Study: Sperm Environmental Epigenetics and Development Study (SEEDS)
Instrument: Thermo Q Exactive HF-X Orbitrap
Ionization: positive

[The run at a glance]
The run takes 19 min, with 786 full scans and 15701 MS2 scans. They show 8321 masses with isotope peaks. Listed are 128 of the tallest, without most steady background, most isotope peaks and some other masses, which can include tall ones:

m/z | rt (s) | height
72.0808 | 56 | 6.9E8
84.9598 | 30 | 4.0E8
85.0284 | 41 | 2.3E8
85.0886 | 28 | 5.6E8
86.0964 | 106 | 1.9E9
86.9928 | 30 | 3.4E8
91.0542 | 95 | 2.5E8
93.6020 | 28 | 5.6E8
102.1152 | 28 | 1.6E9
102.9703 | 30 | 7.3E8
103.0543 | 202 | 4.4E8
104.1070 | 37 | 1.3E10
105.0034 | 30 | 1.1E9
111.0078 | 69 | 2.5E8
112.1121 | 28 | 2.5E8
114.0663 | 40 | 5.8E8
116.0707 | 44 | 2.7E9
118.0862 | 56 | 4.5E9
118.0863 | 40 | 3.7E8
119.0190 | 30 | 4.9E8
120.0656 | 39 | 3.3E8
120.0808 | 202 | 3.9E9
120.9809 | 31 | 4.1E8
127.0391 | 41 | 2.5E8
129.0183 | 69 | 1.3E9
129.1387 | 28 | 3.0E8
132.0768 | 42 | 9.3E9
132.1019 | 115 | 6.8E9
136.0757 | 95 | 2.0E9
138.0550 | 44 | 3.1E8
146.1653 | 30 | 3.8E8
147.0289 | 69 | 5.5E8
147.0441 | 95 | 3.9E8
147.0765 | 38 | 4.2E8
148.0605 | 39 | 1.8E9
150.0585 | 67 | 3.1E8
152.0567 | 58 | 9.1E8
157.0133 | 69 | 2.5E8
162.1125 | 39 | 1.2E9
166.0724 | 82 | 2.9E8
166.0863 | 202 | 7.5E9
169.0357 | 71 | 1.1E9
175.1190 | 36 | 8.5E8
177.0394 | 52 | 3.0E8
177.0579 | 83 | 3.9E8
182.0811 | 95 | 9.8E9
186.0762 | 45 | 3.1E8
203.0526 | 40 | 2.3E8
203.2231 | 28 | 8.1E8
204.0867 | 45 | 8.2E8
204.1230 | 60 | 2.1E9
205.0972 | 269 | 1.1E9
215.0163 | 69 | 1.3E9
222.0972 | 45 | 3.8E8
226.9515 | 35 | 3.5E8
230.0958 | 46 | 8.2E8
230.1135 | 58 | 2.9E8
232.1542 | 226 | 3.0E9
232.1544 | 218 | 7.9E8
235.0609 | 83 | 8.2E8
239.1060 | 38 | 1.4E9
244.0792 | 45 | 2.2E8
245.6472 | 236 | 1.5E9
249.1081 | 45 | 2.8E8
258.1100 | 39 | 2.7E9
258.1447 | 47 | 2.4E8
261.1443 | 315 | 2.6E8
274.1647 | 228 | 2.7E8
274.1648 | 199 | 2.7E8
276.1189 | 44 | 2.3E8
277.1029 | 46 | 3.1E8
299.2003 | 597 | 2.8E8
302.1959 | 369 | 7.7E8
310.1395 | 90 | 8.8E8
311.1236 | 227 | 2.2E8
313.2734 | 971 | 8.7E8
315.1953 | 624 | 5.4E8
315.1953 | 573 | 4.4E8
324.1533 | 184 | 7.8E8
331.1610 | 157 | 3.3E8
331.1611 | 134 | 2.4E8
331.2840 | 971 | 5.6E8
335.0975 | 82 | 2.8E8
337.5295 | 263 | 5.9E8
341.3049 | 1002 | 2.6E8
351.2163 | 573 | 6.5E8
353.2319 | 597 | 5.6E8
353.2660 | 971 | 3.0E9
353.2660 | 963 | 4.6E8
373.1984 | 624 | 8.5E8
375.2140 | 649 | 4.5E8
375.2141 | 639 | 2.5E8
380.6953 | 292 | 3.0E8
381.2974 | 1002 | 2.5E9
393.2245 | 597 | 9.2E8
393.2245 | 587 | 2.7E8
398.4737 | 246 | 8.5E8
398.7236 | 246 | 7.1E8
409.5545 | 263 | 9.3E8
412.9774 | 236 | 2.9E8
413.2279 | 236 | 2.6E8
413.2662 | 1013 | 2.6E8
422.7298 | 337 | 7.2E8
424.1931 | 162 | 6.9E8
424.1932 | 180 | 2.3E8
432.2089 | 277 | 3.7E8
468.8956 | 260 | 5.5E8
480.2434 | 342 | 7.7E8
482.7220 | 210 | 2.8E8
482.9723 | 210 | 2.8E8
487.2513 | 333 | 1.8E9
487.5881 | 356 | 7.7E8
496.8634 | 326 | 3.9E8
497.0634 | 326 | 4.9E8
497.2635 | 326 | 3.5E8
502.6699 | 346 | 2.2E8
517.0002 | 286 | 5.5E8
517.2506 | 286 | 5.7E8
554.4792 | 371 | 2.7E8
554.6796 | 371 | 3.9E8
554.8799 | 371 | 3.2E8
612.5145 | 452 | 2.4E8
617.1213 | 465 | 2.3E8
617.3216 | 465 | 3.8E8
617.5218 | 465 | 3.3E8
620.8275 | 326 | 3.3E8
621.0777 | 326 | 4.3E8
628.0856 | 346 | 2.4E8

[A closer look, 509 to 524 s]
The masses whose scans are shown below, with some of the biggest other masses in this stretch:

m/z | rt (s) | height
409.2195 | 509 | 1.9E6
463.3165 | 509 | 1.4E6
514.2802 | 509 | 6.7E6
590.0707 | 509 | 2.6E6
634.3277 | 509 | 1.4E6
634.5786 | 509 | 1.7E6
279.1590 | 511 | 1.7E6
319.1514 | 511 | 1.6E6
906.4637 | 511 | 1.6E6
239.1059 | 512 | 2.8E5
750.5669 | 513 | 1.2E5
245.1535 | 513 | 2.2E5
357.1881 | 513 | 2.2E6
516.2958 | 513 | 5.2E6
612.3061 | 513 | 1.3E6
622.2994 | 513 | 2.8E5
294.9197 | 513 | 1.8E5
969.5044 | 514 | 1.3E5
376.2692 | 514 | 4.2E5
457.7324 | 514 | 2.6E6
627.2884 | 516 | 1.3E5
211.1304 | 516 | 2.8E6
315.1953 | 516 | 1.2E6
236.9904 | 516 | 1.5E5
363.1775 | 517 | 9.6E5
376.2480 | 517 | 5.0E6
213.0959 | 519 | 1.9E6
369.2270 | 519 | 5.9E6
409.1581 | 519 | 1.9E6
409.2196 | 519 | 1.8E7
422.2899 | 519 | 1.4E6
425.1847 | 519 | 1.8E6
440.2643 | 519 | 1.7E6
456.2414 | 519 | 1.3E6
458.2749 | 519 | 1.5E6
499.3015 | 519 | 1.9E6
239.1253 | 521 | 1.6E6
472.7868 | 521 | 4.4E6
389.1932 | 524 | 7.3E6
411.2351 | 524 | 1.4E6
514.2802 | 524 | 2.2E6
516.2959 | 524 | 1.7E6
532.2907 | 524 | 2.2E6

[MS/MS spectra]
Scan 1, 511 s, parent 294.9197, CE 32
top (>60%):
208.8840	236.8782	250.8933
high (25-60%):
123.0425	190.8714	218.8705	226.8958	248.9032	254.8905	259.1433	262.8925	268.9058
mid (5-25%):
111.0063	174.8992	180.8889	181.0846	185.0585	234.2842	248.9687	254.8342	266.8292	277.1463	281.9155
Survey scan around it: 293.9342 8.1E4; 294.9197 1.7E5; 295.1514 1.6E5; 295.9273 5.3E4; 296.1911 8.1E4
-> Reads as inorganic or metal-containing ion.

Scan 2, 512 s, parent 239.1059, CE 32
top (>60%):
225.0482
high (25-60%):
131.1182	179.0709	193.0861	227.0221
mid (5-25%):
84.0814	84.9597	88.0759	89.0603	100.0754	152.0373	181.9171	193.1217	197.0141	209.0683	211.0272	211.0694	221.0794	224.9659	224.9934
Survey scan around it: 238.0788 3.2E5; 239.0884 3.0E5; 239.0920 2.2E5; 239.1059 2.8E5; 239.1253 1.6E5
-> The ion is C16H15O2+. Possibly formed in the source. Some main peaks are unassigned, so the spectrum may be mixed. The spectrum may be mixed.

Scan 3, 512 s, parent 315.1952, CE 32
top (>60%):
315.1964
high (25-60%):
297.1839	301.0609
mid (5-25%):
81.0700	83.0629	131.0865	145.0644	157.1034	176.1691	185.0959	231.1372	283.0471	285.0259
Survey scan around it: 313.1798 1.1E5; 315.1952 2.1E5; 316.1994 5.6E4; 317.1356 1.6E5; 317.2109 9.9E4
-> Tentative composition C20H27O3+.

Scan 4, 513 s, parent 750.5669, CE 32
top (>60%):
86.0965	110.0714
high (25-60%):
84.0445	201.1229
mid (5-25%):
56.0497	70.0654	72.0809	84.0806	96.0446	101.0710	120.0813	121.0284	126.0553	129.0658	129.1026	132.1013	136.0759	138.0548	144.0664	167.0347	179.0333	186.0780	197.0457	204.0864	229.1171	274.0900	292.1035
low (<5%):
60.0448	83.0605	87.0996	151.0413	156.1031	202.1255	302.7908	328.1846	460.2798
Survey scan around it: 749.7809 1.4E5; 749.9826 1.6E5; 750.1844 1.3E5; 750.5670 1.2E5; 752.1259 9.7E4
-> By mass alone: 138.0548 C7H8NO2+, 136.0759 C8H10NO+, 129.1026 C6H13N2O+, 129.0658 C5H9N2O2+, 126.0553 C6H8NO2+, 120.0813 C8H10N+, 110.0714 C5H8N3+, 101.0710 C4H9N2O+, 96.0446 C5H6NO+, 86.0965 C5H12N+, 84.0806 C5H10N+, 84.0445 C4H6NO+, 72.0809 C4H10N+, 70.0654 C4H8N+, 56.0497 C3H6N+. The spectrum may be mixed.

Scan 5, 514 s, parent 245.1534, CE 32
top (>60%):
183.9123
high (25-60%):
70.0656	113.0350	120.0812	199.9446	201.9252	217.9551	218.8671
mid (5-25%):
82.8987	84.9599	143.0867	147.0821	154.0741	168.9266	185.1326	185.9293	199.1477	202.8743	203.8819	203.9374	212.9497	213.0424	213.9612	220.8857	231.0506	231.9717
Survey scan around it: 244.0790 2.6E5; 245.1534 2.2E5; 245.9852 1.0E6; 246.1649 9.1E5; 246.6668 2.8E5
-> By mass alone: 70.0656 C4H8N+. The spectrum may be mixed.

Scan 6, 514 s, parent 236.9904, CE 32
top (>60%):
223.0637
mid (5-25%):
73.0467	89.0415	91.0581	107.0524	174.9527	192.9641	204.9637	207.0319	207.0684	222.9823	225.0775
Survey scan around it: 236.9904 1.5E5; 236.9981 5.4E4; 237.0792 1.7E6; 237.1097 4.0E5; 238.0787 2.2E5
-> Reads as siloxane background ion. The spectrum may be mixed.

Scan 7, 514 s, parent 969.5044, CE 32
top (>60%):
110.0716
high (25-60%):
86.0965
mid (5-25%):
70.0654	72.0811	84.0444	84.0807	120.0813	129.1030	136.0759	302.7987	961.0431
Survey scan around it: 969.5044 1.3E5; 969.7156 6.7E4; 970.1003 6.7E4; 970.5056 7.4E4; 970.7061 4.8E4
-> By mass alone: 136.0759 C8H10NO+, 120.0813 C8H10N+, 110.0716 C5H8N3+, 86.0965 C5H12N+, 84.0807 C5H10N+, 84.0444 C4H6NO+, 72.0811 C4H10N+, 70.0654 C4H8N+. The spectrum may be mixed.

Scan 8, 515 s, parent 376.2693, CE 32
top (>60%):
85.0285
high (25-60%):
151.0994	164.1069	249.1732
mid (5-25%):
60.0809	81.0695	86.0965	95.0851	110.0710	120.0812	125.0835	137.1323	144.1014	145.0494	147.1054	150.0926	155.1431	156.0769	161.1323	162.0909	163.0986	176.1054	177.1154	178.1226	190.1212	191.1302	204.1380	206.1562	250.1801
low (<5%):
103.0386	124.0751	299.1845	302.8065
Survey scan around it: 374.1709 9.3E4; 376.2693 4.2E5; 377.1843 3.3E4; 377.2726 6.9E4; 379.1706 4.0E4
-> Fragments are those of a acylcarnitine. Mass fits CAR 12:0;O2, C19H37NO6, as [M+H]+.
Peak assignments:
- 60.0809 C3H10N+
- 81.0695 C6H9+
- 85.0285 C4H5O2+
- 86.0965 C5H12N+
- 95.0851 C7H11+
- 103.0386 C4H7O3+
- 120.0812 C8H10N+
- 124.0751 C7H10NO+
- 137.1323 C10H17+
- 144.1014 C7H14NO2+
- 145.0494 C6H9O4+
- 151.0994 C9H13NO+•
- 155.1431 C10H19O+
- 161.1323 C12H17+
- 162.0909 C10H12NO+
- 164.1069 C10H14NO+
- 177.1154 C11H15NO+•
- 178.1226 C11H16NO+
- 191.1302 C12H17NO+•
- 204.1380 C13H18NO+
- 299.1845 C16H27O5+

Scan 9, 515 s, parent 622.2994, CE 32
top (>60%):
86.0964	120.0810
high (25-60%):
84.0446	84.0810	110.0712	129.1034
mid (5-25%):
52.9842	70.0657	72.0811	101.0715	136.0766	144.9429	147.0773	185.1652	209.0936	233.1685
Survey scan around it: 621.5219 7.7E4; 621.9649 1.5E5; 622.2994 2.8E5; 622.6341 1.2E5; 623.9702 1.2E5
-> By mass alone: 120.0810 C8H10N+, 110.0712 C5H8N3+, 101.0715 C4H9N2O+, 86.0964 C5H12N+, 84.0810 C5H10N+, 84.0446 C4H6NO+, 72.0811 C4H10N+, 70.0657 C4H8N+. The spectrum may be mixed.

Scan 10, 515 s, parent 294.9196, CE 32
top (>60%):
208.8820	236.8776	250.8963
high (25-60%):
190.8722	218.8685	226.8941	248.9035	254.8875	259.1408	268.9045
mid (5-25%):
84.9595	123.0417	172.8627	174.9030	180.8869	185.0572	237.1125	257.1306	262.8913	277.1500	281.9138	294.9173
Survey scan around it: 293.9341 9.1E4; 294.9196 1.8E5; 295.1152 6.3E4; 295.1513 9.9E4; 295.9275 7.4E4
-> Reads as inorganic or metal-containing ion. The spectrum may be mixed.

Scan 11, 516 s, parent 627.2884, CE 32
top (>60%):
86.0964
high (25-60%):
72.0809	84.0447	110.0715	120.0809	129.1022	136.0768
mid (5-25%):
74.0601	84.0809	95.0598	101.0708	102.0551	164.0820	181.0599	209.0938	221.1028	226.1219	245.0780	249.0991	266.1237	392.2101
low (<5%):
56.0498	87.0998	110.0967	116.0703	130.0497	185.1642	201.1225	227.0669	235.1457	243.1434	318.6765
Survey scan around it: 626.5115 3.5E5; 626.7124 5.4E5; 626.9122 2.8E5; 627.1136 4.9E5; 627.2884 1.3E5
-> By mass alone: 129.1022 C6H13N2O+, 120.0809 C8H10N+, 110.0715 C5H8N3+, 102.0551 C4H8NO2+, 101.0708 C4H9N2O+, 95.0598 C5H7N2+, 86.0964 C5H12N+, 84.0809 C5H10N+, 84.0447 C4H6NO+, 74.0601 C3H8NO+, 72.0809 C4H10N+. The spectrum may be mixed.

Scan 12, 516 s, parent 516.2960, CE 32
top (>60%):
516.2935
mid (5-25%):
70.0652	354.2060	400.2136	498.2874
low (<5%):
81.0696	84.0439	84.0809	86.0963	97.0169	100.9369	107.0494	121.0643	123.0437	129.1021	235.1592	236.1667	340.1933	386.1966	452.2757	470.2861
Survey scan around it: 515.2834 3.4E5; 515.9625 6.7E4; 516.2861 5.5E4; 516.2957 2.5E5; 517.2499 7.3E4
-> Ion C29H42NO7+, likely [M+H]+ of C29H41NO7; structure open. This scan alone may not settle the call.
Peak assignments:
- 70.0652 C4H8N+
- 81.0696 C6H9+
- 84.0439 C4H6NO+
- 84.0809 C5H10N+
- 86.0963 C5H12N+
- 107.0494 C7H7O+
- 121.0643 C8H9O+
- 123.0437 C7H7O2+
- 354.2060 C22H28NO3+
- 386.1966 C22H28NO5+
- 400.2136 C23H30NO5+
- 452.2757 C25H40O7+•
- 516.2935 C29H42NO7+ precursor

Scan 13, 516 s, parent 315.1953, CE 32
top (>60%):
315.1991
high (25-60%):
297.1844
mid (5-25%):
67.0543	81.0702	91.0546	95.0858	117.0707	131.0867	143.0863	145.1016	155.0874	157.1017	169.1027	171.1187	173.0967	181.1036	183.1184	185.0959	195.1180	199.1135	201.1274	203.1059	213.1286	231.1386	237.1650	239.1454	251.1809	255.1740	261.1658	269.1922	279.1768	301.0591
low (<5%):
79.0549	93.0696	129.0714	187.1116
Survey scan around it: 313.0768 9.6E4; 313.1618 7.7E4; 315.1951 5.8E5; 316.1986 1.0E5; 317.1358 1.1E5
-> Neutral losses: H2O to 297.1844, C2H4O2 to 255.1740. By mass alone: 157.1017 C12H13+, 145.1016 C11H13+, 95.0858 C7H11+, 93.0696 C7H9+, 91.0546 C7H7+, 81.0702 C6H9+, 67.0543 C5H7+.

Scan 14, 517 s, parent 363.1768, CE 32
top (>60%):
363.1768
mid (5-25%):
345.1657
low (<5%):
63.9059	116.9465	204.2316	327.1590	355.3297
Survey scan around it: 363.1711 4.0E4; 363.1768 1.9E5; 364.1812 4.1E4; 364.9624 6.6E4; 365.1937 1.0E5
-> The ion is C18H28NaO6+. This scan alone may not settle the call.

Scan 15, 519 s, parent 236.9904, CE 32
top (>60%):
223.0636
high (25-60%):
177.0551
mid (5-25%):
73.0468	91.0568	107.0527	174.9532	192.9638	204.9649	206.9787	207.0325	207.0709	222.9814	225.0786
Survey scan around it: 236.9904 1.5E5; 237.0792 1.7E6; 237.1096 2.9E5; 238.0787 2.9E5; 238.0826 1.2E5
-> Reads as siloxane background ion. The spectrum may be mixed.

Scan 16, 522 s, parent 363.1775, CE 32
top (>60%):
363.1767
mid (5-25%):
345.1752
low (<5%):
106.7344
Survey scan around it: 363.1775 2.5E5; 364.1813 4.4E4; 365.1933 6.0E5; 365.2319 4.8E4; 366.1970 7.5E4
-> Tentative composition C18H28NaO6+. This scan alone may not settle the call.

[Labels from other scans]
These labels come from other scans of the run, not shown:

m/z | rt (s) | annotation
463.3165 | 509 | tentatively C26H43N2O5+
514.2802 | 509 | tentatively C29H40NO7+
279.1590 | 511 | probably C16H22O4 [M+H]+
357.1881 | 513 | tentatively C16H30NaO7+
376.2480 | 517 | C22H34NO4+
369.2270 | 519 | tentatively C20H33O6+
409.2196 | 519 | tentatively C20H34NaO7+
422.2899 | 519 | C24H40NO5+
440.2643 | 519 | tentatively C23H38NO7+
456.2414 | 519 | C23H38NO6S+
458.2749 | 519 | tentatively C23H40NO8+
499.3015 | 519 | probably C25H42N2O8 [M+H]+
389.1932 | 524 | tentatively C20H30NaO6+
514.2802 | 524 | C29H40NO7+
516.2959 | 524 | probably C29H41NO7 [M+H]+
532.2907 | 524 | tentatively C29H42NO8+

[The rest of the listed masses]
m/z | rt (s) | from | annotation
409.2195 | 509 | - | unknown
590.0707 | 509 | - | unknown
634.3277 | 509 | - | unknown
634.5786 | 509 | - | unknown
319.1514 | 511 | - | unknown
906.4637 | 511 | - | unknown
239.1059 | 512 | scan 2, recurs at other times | probably C16H15O2+ (the spectrum may be mixed) (perhaps background, or a peak's tail)
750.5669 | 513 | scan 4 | unknown
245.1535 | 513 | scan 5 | unknown
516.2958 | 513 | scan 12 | probably C29H41NO7 [M+H]+
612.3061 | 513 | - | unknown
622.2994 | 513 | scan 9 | unknown
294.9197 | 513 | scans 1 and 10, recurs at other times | probably an inorganic or metal-containing ion (perhaps background, or a peak's tail)
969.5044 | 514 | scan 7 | unknown
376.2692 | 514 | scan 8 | CAR 12:0;O2, C19H37NO6 [M+H]+
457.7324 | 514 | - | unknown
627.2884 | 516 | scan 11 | unknown
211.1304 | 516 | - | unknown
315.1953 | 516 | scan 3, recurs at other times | tentatively C20H27O3+ (perhaps background, or a peak's tail)
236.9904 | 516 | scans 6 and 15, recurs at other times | probably a siloxane background ion (perhaps background, or a peak's tail)
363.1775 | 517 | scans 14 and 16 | probably C18H28NaO6+
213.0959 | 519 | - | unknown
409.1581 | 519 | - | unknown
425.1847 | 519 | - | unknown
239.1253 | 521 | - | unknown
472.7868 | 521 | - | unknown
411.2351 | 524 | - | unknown